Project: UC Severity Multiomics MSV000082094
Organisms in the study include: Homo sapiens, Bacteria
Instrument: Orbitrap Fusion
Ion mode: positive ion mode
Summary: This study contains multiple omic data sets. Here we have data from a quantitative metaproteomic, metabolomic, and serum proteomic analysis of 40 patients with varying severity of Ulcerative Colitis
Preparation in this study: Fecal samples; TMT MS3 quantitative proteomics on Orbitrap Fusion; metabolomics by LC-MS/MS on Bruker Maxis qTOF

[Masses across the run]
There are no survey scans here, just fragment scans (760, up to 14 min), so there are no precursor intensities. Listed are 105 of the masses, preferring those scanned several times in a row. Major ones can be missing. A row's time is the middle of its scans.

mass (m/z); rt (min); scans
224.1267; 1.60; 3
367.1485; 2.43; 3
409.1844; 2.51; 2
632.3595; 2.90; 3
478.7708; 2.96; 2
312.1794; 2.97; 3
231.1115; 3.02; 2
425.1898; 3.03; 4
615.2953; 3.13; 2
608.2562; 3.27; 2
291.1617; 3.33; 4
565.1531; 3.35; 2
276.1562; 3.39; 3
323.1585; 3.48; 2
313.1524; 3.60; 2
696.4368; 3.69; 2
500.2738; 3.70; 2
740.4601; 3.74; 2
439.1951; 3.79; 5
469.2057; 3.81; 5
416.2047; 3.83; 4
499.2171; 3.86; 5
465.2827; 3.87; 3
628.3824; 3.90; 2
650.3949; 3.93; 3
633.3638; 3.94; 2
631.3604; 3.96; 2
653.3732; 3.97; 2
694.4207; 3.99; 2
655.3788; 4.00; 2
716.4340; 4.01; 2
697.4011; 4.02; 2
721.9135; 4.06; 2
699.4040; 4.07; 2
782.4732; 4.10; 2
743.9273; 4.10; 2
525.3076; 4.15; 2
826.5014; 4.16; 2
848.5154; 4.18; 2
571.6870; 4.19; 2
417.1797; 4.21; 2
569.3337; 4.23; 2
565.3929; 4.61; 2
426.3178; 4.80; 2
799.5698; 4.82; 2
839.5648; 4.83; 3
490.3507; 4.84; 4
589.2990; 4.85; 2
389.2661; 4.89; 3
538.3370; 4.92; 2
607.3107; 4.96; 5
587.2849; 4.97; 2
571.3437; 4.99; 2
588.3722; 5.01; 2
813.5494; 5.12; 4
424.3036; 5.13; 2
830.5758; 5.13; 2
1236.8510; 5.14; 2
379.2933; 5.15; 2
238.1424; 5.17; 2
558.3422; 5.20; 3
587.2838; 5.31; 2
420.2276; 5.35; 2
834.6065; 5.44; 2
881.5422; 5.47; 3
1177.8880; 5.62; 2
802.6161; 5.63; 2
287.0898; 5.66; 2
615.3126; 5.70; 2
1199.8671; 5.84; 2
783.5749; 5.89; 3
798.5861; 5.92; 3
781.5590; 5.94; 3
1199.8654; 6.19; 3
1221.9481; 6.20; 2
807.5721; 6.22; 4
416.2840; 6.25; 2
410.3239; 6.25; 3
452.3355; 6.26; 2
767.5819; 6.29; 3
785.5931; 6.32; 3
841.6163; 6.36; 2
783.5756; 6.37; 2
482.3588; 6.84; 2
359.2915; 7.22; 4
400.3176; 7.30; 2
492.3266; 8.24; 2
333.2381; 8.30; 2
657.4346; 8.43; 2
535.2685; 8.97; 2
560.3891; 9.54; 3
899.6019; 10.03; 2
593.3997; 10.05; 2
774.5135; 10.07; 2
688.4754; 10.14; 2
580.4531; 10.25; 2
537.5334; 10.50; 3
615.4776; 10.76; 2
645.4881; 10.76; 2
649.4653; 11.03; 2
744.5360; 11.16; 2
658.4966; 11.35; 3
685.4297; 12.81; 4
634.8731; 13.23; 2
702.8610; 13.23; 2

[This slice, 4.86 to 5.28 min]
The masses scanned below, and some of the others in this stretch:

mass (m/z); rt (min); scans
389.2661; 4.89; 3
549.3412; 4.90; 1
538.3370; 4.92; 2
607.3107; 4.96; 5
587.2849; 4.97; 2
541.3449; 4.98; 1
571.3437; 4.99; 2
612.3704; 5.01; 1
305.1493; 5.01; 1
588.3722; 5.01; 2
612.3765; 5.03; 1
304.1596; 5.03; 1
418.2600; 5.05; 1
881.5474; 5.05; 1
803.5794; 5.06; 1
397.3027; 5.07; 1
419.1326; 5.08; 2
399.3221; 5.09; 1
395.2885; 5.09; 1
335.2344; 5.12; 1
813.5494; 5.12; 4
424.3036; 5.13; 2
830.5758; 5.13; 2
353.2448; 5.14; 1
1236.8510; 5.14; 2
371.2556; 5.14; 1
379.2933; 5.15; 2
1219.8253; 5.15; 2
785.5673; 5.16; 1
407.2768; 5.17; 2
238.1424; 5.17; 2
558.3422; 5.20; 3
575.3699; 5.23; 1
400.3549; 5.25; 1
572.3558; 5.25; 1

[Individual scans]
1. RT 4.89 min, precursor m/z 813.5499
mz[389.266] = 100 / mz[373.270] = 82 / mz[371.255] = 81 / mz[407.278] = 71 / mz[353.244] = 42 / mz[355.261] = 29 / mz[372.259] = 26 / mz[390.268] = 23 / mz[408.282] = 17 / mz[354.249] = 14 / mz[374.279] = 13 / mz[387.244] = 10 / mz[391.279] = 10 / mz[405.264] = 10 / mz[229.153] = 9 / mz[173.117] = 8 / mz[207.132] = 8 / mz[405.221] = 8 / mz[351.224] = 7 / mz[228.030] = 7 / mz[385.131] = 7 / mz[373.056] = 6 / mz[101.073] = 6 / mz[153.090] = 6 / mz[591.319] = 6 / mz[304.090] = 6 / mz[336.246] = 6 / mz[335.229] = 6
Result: Composition C48H77O10+; not identified further. Confidence 1.00. Class: Steroids and steroid derivatives.
Peak formulas, by exact mass:
m/z 153.090 C9H13O2+
m/z 173.117 C9H17O3+
m/z 353.244 C24H33O2+
m/z 355.261 C24H35O2+
m/z 371.255 C24H35O3+
m/z 373.056 C18H13O9+
m/z 373.270 C24H37O3+
m/z 389.266 C24H37O4+
m/z 391.279 C24H39O4+
m/z 405.221 C30H29O+
m/z 405.264 C24H37O5+
m/z 407.278 C24H39O5+

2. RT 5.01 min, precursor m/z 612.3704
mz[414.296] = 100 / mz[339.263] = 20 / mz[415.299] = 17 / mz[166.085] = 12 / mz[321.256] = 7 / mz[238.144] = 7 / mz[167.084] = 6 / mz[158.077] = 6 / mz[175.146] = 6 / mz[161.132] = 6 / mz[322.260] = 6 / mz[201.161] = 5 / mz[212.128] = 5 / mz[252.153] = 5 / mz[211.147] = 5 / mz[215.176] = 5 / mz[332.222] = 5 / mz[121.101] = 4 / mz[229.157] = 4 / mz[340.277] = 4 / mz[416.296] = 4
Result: Likely formula C32H53NO10 ([M+H]+, ion C32H54NO10+). Confidence 0.91.
Peak formulas, by exact mass:
m/z 121.101 C9H13+
m/z 161.132 C12H17+
m/z 166.085 C9H12NO2+
m/z 167.084 C13H11+
m/z 175.146 C13H19+
m/z 201.161 C15H21+
m/z 211.147 C16H19+
m/z 212.128 C11H18NO3+
m/z 229.157 C16H21O+
m/z 238.144 C13H20NO3+
m/z 321.256 C24H33+
m/z 332.222 C20H30NO3+
m/z 414.296 C26H40NO3+
m/z 416.296 C22H42NO6+
Candidates for C32H53NO10 [M+H]+, with the chance of each:
0.11 CC(CCC(=O)NCC(=O)O)C1CCC2C3C(O)CC4CC(OC5OC(CO)C(O)C(O)C5O)CCC4(C)C3CCC12C (in silico)
0.06 CC(CCC(=O)NCC(=O)O)C1CCC2C3CCC4CC(OC5OC(CO)C(O)C(O)C5O)CCC4(C)C3CC(O)C12C
0.83 none of these

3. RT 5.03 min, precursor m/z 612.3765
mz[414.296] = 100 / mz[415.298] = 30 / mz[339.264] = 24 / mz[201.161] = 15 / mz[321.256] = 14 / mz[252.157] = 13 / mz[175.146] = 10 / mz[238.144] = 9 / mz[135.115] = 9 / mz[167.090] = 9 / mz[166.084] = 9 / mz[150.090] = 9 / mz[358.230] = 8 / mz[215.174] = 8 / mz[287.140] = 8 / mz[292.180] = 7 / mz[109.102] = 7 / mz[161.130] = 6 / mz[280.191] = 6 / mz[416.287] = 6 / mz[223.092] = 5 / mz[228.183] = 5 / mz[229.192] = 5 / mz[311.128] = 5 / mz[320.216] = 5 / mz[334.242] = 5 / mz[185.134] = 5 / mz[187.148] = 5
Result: Likely formula C32H53NO10 ([M+H]+, ion C32H54NO10+). Confidence 0.88. Class: Steroids and steroid derivatives. A better scan would help confirm this.
Peak formulas, by exact mass:
m/z 135.115 C10H15+
m/z 150.090 C9H12NO+
m/z 166.084 C9H12NO2+
m/z 167.090 C6H15O5+
m/z 175.146 C13H19+
m/z 187.148 C14H19+
m/z 201.161 C15H21+
m/z 238.144 C13H20NO3+
m/z 252.157 C14H22NO3+
m/z 280.191 C16H26NO3+
m/z 287.140 C21H19O+
m/z 311.128 C19H19O4+
m/z 321.256 C24H33+
m/z 339.264 C24H35O+
Candidates for C32H53NO10 [M+H]+, with the chance of each:
0.10 CC(CCC(=O)NCC(=O)O)C1CCC2C3C(O)CC4CC(OC5OC(CO)C(O)C(O)C5O)CCC4(C)C3CCC12C (in silico)
0.06 CC(CCC(=O)NCC(=O)O)C1CCC2C3CCC4CC(OC5OC(CO)C(O)C(O)C5O)CCC4(C)C3CC(O)C12C
0.84 none of these

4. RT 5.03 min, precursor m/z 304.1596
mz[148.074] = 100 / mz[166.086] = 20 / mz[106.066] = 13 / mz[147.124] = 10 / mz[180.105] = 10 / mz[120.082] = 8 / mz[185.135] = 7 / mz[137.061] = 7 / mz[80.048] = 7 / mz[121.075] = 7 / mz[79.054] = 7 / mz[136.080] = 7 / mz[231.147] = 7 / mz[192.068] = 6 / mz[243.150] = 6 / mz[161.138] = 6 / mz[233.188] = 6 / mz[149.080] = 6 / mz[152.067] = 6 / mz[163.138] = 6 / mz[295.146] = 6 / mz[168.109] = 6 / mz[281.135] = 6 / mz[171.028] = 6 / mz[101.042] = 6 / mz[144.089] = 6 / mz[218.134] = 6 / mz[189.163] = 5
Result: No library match. No confident formula. Fragments with one fitting formula: 161.138 C6H17N4O+, 147.124 C5H15N4O+, 79.054 C6H7+.

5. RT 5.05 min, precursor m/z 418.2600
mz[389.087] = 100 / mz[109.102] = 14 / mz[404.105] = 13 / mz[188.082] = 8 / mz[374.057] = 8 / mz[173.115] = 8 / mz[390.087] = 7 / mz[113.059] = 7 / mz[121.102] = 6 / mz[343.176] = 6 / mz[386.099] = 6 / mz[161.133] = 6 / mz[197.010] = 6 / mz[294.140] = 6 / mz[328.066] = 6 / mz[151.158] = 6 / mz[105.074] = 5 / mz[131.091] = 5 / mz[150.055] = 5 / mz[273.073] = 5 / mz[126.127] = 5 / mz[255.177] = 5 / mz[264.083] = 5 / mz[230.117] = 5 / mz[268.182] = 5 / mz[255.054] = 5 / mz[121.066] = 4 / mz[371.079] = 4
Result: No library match. No confident formula. Fragments with one fitting formula: 161.133 C12H17+, 126.127 C8H16N+, 121.102 C9H13+.

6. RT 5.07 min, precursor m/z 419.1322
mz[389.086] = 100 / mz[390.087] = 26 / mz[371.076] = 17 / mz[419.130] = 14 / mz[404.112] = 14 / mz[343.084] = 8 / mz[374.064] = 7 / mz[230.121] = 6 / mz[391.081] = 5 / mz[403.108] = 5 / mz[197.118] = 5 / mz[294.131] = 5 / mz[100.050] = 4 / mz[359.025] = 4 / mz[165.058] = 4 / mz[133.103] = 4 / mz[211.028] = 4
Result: Likely formula C21H22O9 ([M+H]+, ion C21H23O9+). Confidence 0.96. Class: Flavonoids.
Peak formulas, by exact mass:
m/z 371.076 C19H15O8+
m/z 389.086 C19H17O9+ loss of C2H6
m/z 419.130 C21H23O9+ precursor
Candidates for C21H22O9 [M+H]+, with the chance of each:
0.07 Natsudaidain, COc1ccc(-c2oc3c(OC)c(OC)c(OC)c(OC)c3c(=O)c2O)cc1OC
0.04 8-Hydroxy-3,5,7,3',4',5'-hexamethoxyflavone, COc1cc(-c2oc3c(O)c(OC)cc(OC)c3c(=O)c2OC)cc(OC)c1OC
0.89 none of these

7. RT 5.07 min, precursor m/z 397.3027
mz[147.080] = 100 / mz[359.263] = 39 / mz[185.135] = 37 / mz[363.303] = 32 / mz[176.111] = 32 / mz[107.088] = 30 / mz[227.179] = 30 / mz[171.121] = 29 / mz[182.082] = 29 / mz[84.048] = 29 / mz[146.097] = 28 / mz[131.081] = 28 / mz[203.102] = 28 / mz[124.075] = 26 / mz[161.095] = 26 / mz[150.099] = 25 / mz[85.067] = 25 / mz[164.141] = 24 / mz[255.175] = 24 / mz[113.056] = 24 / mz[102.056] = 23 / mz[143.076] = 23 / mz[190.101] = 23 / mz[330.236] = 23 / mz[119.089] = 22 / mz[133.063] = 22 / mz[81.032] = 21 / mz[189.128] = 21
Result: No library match. No confident formula. Fragments with one fitting formula: 146.097 C10H12N+, 102.056 C4H8NO2+.

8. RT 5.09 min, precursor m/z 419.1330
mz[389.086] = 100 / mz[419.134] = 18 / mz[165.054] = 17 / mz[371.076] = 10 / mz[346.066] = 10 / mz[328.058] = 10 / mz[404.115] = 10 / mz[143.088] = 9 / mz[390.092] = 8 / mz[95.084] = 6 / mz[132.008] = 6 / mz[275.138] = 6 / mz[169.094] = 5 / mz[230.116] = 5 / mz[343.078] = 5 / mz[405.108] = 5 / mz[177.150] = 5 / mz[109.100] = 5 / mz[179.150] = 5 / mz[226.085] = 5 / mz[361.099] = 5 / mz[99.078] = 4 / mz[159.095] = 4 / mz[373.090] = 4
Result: Likely formula C21H22O9 ([M+H]+, ion C21H23O9+). Confidence 0.96. Class: Flavonoids.
Peak formulas, by exact mass:
m/z 95.084 C7H11+
m/z 109.100 C8H13+
m/z 165.054 C9H9O3+
m/z 343.078 C18H15O7+ loss of C3H8O2
m/z 371.076 C19H15O8+
m/z 373.090 C19H17O8+ loss of C2H6O
m/z 389.086 C19H17O9+ loss of C2H6
m/z 419.134 C21H23O9+ precursor
Candidates for C21H22O9 [M+H]+, with the chance of each:
0.11 Natsudaidain, COc1ccc(-c2oc3c(OC)c(OC)c(OC)c(OC)c3c(=O)c2O)cc1OC
0.05 Gardenin A, COc1cc(-c2cc(=O)c3c(O)c(OC)c(OC)c(OC)c3o2)cc(OC)c1OC
0.03 8-Hydroxy-3,5,7,3',4',5'-hexamethoxyflavone, COc1cc(-c2oc3c(O)c(OC)cc(OC)c3c(=O)c2OC)cc(OC)c1OC
0.81 none of these

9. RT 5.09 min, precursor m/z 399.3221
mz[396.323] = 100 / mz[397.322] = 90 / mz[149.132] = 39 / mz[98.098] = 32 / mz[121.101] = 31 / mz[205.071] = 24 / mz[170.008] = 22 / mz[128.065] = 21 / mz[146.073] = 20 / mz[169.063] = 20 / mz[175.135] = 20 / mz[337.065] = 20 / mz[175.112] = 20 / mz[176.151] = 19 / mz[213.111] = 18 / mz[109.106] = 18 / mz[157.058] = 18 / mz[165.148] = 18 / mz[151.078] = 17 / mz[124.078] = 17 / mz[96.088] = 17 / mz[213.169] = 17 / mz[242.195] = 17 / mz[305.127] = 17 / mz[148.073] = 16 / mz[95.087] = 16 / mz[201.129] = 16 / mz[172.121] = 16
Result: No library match. No confident formula. Fragments with one fitting formula: 170.008 C6H4NO5+, 149.132 C11H17+, 121.101 C9H13+.

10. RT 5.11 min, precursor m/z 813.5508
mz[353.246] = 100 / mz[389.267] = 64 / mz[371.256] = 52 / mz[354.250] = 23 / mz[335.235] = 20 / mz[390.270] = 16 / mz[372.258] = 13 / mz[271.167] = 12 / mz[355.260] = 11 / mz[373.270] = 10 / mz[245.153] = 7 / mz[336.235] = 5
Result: Composition C48H77O10+; not identified further. Confidence 1.00.
Peak formulas, by exact mass:
m/z 245.153 C16H21O2+
m/z 271.167 C18H23O2+
m/z 335.235 C24H31O+
m/z 353.246 C24H33O2+
m/z 355.260 C24H35O2+
m/z 371.256 C24H35O3+
m/z 373.270 C24H37O3+
m/z 389.267 C24H37O4+

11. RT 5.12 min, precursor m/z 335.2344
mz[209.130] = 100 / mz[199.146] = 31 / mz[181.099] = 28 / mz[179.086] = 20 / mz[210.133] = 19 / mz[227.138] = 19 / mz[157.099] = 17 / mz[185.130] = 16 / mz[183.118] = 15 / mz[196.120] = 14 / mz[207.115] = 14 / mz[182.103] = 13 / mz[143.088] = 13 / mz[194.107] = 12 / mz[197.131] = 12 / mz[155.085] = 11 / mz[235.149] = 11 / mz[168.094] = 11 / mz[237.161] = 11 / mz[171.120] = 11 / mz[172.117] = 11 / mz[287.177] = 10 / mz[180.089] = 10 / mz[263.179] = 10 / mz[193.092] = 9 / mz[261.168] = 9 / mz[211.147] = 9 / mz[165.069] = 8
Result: Composition C24H31O+; not identified further. May be an in-source fragment. Confidence 0.90.
Peak formulas, by exact mass:
m/z 155.085 C12H11+
m/z 165.069 C13H9+
m/z 179.086 C14H11+
m/z 181.099 C14H13+
m/z 185.130 C14H17+
m/z 197.131 C15H17+
m/z 199.146 C15H19+
m/z 207.115 C16H15+
m/z 209.130 C16H17+
m/z 211.147 C16H19+
m/z 235.149 C18H19+
m/z 237.161 C18H21+ loss of C6H10O
m/z 263.179 C20H23+ loss of C4H8O
m/z 287.177 C22H23+

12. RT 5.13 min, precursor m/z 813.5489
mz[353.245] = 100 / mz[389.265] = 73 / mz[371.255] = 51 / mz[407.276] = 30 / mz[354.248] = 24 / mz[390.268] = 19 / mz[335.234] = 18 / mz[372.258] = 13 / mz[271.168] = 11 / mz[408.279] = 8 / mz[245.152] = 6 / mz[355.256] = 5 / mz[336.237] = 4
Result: Composition C48H77O10+; not identified further. Confidence 1.00. Class: Steroids and steroid derivatives.
Peak formulas, by exact mass:
m/z 245.152 C16H21O2+
m/z 271.168 C18H23O2+
m/z 335.234 C24H31O+
m/z 353.245 C24H33O2+
m/z 371.255 C24H35O3+
m/z 389.265 C24H37O4+
m/z 407.276 C24H39O5+

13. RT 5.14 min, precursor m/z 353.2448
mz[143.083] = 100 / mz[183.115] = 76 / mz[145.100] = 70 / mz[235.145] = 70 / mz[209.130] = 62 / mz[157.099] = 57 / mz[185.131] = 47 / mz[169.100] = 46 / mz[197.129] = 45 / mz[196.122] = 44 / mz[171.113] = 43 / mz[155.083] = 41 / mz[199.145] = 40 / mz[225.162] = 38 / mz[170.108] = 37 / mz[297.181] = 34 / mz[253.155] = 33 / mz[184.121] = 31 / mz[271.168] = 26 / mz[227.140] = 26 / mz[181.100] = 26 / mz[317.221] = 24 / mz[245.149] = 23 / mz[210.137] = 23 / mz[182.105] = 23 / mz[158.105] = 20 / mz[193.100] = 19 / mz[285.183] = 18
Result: Composition C24H33O2+; not identified further. Confidence 1.00. Class: Steroids and steroid derivatives. May be an in-source fragment.
Peak formulas, by exact mass:
m/z 143.083 C11H11+
m/z 145.100 C11H13+
m/z 155.083 C12H11+
m/z 157.099 C12H13+
m/z 169.100 C13H13+
m/z 181.100 C14H13+
m/z 183.115 C14H15+
m/z 185.131 C14H17+
m/z 193.100 C15H13+
m/z 199.145 C15H19+
m/z 209.130 C16H17+
m/z 225.162 C17H21+
m/z 227.140 C16H19O+
m/z 235.145 C18H19+
m/z 271.168 C18H23O2+ loss of C6H10
m/z 285.183 C19H25O2+ loss of C5H8
m/z 297.181 C20H25O2+ loss of C4H8

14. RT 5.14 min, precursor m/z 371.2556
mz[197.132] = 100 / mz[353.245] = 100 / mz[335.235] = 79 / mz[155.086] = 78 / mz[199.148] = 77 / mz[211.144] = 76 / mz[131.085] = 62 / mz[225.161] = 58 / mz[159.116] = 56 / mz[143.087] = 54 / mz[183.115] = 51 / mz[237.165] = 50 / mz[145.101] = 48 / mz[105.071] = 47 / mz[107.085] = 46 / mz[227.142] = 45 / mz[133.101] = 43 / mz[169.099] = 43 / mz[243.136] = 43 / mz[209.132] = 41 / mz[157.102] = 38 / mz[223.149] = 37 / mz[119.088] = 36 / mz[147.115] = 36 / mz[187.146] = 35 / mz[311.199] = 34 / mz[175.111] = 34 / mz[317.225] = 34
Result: Composition C24H35O3+; not identified further. Confidence 1.00. Class: Steroids and steroid derivatives. May be an in-source fragment.
Peak formulas, by exact mass:
m/z 107.085 C8H11+
m/z 131.085 C10H11+
m/z 133.101 C10H13+
m/z 145.101 C11H13+
m/z 147.115 C11H15+
m/z 155.086 C12H11+
m/z 157.102 C12H13+
m/z 159.116 C12H15+
m/z 169.099 C13H13+
m/z 175.111 C12H15O+
m/z 183.115 C14H15+
m/z 187.146 C14H19+
m/z 197.132 C15H17+
m/z 199.148 C15H19+
m/z 209.132 C16H17+
m/z 225.161 C17H21+
m/z 227.142 C16H19O+
m/z 243.136 C16H19O2+
m/z 311.199 C21H27O2+ loss of C3H8O
m/z 317.225 C24H29+ loss of 3 H2O
m/z 335.235 C24H31O+ loss of 2 H2O
m/z 353.245 C24H33O2+ loss of H2O

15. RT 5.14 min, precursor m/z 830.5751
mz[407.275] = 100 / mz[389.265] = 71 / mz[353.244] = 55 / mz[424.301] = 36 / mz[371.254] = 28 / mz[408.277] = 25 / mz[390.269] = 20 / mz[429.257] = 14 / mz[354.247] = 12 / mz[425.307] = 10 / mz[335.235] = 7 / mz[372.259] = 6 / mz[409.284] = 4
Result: Composition C48H80NO10+; not identified further. Another ion of the same compound would help confirm this. Confidence 0.95.
Peak formulas, by exact mass:
m/z 335.235 C24H31O+
m/z 353.244 C24H33O2+
m/z 371.254 C24H35O3+
m/z 389.265 C24H37O4+
m/z 407.275 C24H39O5+
m/z 429.257 C33H33+

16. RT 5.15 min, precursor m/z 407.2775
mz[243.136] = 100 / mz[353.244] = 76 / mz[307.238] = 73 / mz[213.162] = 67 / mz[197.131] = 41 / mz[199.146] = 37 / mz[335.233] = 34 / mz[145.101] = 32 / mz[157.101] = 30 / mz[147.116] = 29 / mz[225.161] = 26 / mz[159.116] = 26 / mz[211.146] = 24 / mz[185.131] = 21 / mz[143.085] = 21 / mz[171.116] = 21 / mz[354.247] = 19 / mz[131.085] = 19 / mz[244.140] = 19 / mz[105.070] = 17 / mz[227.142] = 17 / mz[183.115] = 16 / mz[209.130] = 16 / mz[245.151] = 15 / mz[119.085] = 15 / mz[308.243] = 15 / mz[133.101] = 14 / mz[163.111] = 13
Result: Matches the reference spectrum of 3-alpha-7-beta-12-keto. Formula C24H38O5, ion [M+H]+, structure CC(CCC(=O)O)C1CCC2C3C(O)CC4CC(O)CCC4(C)C3CC(=O)C12C.
Peak formulas, by exact mass:
m/z 105.070 C8H9+
m/z 119.085 C9H11+
m/z 131.085 C10H11+
m/z 133.101 C10H13+
m/z 143.085 C11H11+
m/z 145.101 C11H13+
m/z 147.116 C11H15+
m/z 157.101 C12H13+
m/z 159.116 C12H15+
m/z 163.111 C11H15O+
m/z 171.116 C13H15+
m/z 183.115 C14H15+
m/z 185.131 C14H17+
m/z 197.131 C15H17+
m/z 199.146 C15H19+
m/z 209.130 C16H17+
m/z 211.146 C16H19+
m/z 213.162 C16H21+
m/z 245.151 C16H21O2+
m/z 307.238 C23H31+
m/z 335.233 C24H31O+
m/z 353.244 C24H33O2+ loss of 3 H2O

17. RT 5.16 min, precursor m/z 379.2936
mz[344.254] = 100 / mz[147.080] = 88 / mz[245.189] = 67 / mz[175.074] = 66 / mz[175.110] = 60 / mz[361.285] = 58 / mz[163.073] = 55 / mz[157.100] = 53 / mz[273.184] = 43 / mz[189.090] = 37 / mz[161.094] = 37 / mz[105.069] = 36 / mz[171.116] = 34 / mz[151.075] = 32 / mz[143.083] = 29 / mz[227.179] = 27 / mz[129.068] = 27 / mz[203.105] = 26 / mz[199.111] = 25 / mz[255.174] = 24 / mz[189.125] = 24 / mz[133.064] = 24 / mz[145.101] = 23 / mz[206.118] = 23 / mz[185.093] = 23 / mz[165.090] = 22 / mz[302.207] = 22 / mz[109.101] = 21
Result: Tentative composition C22H39N2O3+. Confidence 0.54.
Peak formulas, by exact mass:
m/z 105.069 C8H9+
m/z 109.101 C8H13+
m/z 129.068 C10H9+
m/z 133.064 C9H9O+
m/z 145.101 C11H13+
m/z 147.080 C10H11O+
m/z 151.075 C9H11O2+
m/z 157.100 C12H13+
m/z 165.090 C10H13O2+
m/z 171.116 C13H15+
m/z 175.074 C11H11O2+
m/z 175.110 C12H15O+
m/z 189.090 C12H13O2+
m/z 189.125 C13H17O+
m/z 199.111 C14H15O+
m/z 203.105 C13H15O2+
m/z 206.118 C12H16NO2+
m/z 245.189 C17H25O+
m/z 302.207 C19H28NO2+
m/z 344.254 C22H34NO2+ loss of H2O + NH3
m/z 361.285 C22H37N2O2+ loss of H2O

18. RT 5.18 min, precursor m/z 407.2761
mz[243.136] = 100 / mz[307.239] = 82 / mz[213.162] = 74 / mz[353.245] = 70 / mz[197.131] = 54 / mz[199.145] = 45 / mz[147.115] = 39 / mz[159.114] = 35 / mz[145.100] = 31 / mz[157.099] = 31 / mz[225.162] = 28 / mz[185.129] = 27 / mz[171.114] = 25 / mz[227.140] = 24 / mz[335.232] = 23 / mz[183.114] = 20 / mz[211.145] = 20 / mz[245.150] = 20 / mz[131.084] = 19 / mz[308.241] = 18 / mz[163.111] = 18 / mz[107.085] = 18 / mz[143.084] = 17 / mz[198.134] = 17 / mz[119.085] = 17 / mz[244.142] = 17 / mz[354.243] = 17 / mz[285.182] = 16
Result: 3-alpha-7-beta-12-keto, C24H38O5, [M+H]+, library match (level 2). SMILES CC(CCC(=O)O)C1CCC2C3C(O)CC4CC(O)CCC4(C)C3CC(=O)C12C. Compound class: Lipids and lipid-like molecules / Steroids and steroid derivatives.
Peak formulas, by exact mass:
m/z 107.085 C8H11+
m/z 119.085 C9H11+
m/z 131.084 C10H11+
m/z 143.084 C11H11+
m/z 145.100 C11H13+
m/z 147.115 C11H15+
m/z 157.099 C12H13+
m/z 163.111 C11H15O+
m/z 183.114 C14H15+
m/z 197.131 C15H17+
m/z 213.162 C16H21+
m/z 307.239 C23H31+
m/z 353.245 C24H33O2+ loss of 3 H2O

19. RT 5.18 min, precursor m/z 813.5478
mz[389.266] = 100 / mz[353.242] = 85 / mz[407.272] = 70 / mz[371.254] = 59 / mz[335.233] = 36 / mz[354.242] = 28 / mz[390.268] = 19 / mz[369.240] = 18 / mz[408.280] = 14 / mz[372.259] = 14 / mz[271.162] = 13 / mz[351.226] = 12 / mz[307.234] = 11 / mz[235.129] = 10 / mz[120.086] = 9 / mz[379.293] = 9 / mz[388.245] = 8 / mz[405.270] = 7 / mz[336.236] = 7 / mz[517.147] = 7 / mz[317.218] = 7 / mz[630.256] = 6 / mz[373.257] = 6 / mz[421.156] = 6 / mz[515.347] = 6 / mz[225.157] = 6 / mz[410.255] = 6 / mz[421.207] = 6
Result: Elutes with scan 16, and the two masses fit one molecule, C24H38O5, as [M+H]+ there and [2M+H]+ here. That would make the ion C48H77O10+.
Peak formulas, by exact mass:
m/z 335.233 C24H31O+
m/z 369.240 C24H33O3+
m/z 371.254 C24H35O3+
m/z 389.266 C24H37O4+
m/z 407.272 C31H35+
m/z 421.207 C19H33O10+

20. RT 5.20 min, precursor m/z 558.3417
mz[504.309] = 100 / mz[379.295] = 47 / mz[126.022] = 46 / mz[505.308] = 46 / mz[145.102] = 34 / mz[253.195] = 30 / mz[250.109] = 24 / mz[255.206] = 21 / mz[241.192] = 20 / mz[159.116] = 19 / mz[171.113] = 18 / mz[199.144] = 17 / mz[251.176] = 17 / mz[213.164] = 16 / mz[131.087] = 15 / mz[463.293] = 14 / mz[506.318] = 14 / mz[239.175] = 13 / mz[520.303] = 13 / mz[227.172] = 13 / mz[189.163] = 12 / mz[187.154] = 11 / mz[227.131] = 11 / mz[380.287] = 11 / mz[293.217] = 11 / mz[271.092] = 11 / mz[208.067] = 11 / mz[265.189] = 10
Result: Likely formula C29H51NO7S ([M+H]+, ion C29H52NO7S+). Confidence 0.93.
Peak formulas, by exact mass:
m/z 126.022 C2H8NO3S+
m/z 131.087 C7H15S+
m/z 159.116 C12H15+
m/z 189.163 C14H21+
m/z 250.109 C10H20NO4S+
m/z 251.176 C19H23+
m/z 253.195 C19H25+
m/z 379.295 C27H39O+
m/z 504.309 C29H46NO4S+ loss of 3 H2O
Candidates for C29H51NO7S [M+H]+, with the chance of each:
0.45 CC(CCCC(C)C1CCC2C3C(O)CC4CC(O)CCC4(C)C3CC(O)C12C)C(=O)NCCS(=O)(=O)O
0.06 CC(CCCC(C)C1CCC2C3C(O)CC4CC(O)CC(O)C4(C)C3CCC12C)C(=O)NCCS(=O)(=O)O
0.49 none of these

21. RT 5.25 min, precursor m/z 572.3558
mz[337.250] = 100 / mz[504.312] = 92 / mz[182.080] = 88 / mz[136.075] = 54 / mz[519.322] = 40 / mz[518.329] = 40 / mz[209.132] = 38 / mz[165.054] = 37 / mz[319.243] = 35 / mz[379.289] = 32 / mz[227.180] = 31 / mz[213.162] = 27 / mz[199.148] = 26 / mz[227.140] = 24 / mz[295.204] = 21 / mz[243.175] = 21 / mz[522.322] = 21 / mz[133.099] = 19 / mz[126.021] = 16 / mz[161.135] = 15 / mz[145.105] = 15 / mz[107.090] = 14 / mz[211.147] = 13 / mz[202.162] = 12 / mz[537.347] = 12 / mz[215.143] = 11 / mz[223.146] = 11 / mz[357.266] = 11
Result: [M+H]+ of C33H49NO7: Tyr-CA, CC(CCC(=O)NC(Cc1ccc(O)cc1)C(=O)O)C1CCC2C3C(O)CC4CC(O)CCC4(C)C3CC(O)C12C, or an isomer much like it. Confidence 0.90.
Peak formulas, by exact mass:
m/z 133.099 C10H13+
m/z 136.075 C8H10NO+
m/z 165.054 C9H9O3+
m/z 182.080 C9H12NO3+
m/z 199.148 C15H19+
m/z 209.132 C16H17+
m/z 211.147 C16H19+
m/z 213.162 C16H21+
m/z 215.143 C15H19O+
m/z 223.146 C17H19+
m/z 227.140 C16H19O+
m/z 243.175 C17H23O+
m/z 295.204 C21H27O+
m/z 337.250 C24H33O+
m/z 522.322 C32H44NO5+
Candidates for C33H49NO7 [M+H]+, with the chance of each:
0.39 Tyr-CA, CC(CCC(=O)NC(Cc1ccc(O)cc1)C(=O)O)C1CCC2C3C(O)CC4CC(O)CCC4(C)C3CC(O)C12C
0.03 CC(CCC(=O)NC(Cc1ccc(O)cc1)C(=O)O)C1C(O)CC2C3C(O)CC4CC(O)CCC4(C)C3CCC21C (in silico)
0.58 none of these

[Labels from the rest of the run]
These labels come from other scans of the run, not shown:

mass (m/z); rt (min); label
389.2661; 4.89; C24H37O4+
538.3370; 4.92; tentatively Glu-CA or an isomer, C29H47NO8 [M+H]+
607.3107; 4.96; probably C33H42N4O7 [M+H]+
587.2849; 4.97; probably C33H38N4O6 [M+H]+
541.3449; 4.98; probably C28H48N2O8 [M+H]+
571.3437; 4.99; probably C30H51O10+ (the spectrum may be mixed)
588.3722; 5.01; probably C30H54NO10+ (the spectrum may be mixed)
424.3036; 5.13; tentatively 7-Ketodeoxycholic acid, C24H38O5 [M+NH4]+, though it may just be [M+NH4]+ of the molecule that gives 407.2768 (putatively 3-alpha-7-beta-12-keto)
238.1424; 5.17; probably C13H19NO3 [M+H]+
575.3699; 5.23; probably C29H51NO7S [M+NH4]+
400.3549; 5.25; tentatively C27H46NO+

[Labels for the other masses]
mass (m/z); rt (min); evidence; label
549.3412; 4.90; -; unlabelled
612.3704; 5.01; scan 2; probably C32H53NO10 [M+H]+
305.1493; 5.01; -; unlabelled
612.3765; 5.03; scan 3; probably C32H53NO10 [M+H]+
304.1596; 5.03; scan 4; unlabelled
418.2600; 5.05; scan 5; unlabelled
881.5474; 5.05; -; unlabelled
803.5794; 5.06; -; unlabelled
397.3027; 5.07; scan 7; unlabelled
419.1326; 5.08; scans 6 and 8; probably C21H22O9 [M+H]+
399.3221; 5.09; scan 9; unlabelled
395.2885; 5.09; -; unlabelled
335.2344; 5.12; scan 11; C24H31O+
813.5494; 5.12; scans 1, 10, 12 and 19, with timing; probably [2M+H]+ of the molecule that gives 407.2768 (putatively 3-alpha-7-beta-12-keto)
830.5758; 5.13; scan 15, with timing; probably [2M+NH4]+ of the molecule that gives 407.2768 (putatively 3-alpha-7-beta-12-keto)
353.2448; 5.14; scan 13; C24H33O2+
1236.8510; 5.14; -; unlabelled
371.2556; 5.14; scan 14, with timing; probably [M+H-2H2O]+ of the molecule that gives 407.2768 (putatively 3-alpha-7-beta-12-keto)
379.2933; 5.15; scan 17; tentatively C22H39N2O3+
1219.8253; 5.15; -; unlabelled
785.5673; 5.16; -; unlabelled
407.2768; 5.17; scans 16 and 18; putatively 3-alpha-7-beta-12-keto, C24H38O5 [M+H]+
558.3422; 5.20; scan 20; probably C29H51NO7S [M+H]+
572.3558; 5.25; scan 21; Tyr-CA or an isomer, C33H49NO7 [M+H]+

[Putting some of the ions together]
- At 5.17 min, 4 masses probably come from one molecule, putatively 3-alpha-7-beta-12-keto (C24H38O5): 407.2768 [M+H]+, 371.2556 [M+H-2H2O]+, 813.5494 [2M+H]+ and 830.5758 [2M+NH4]+.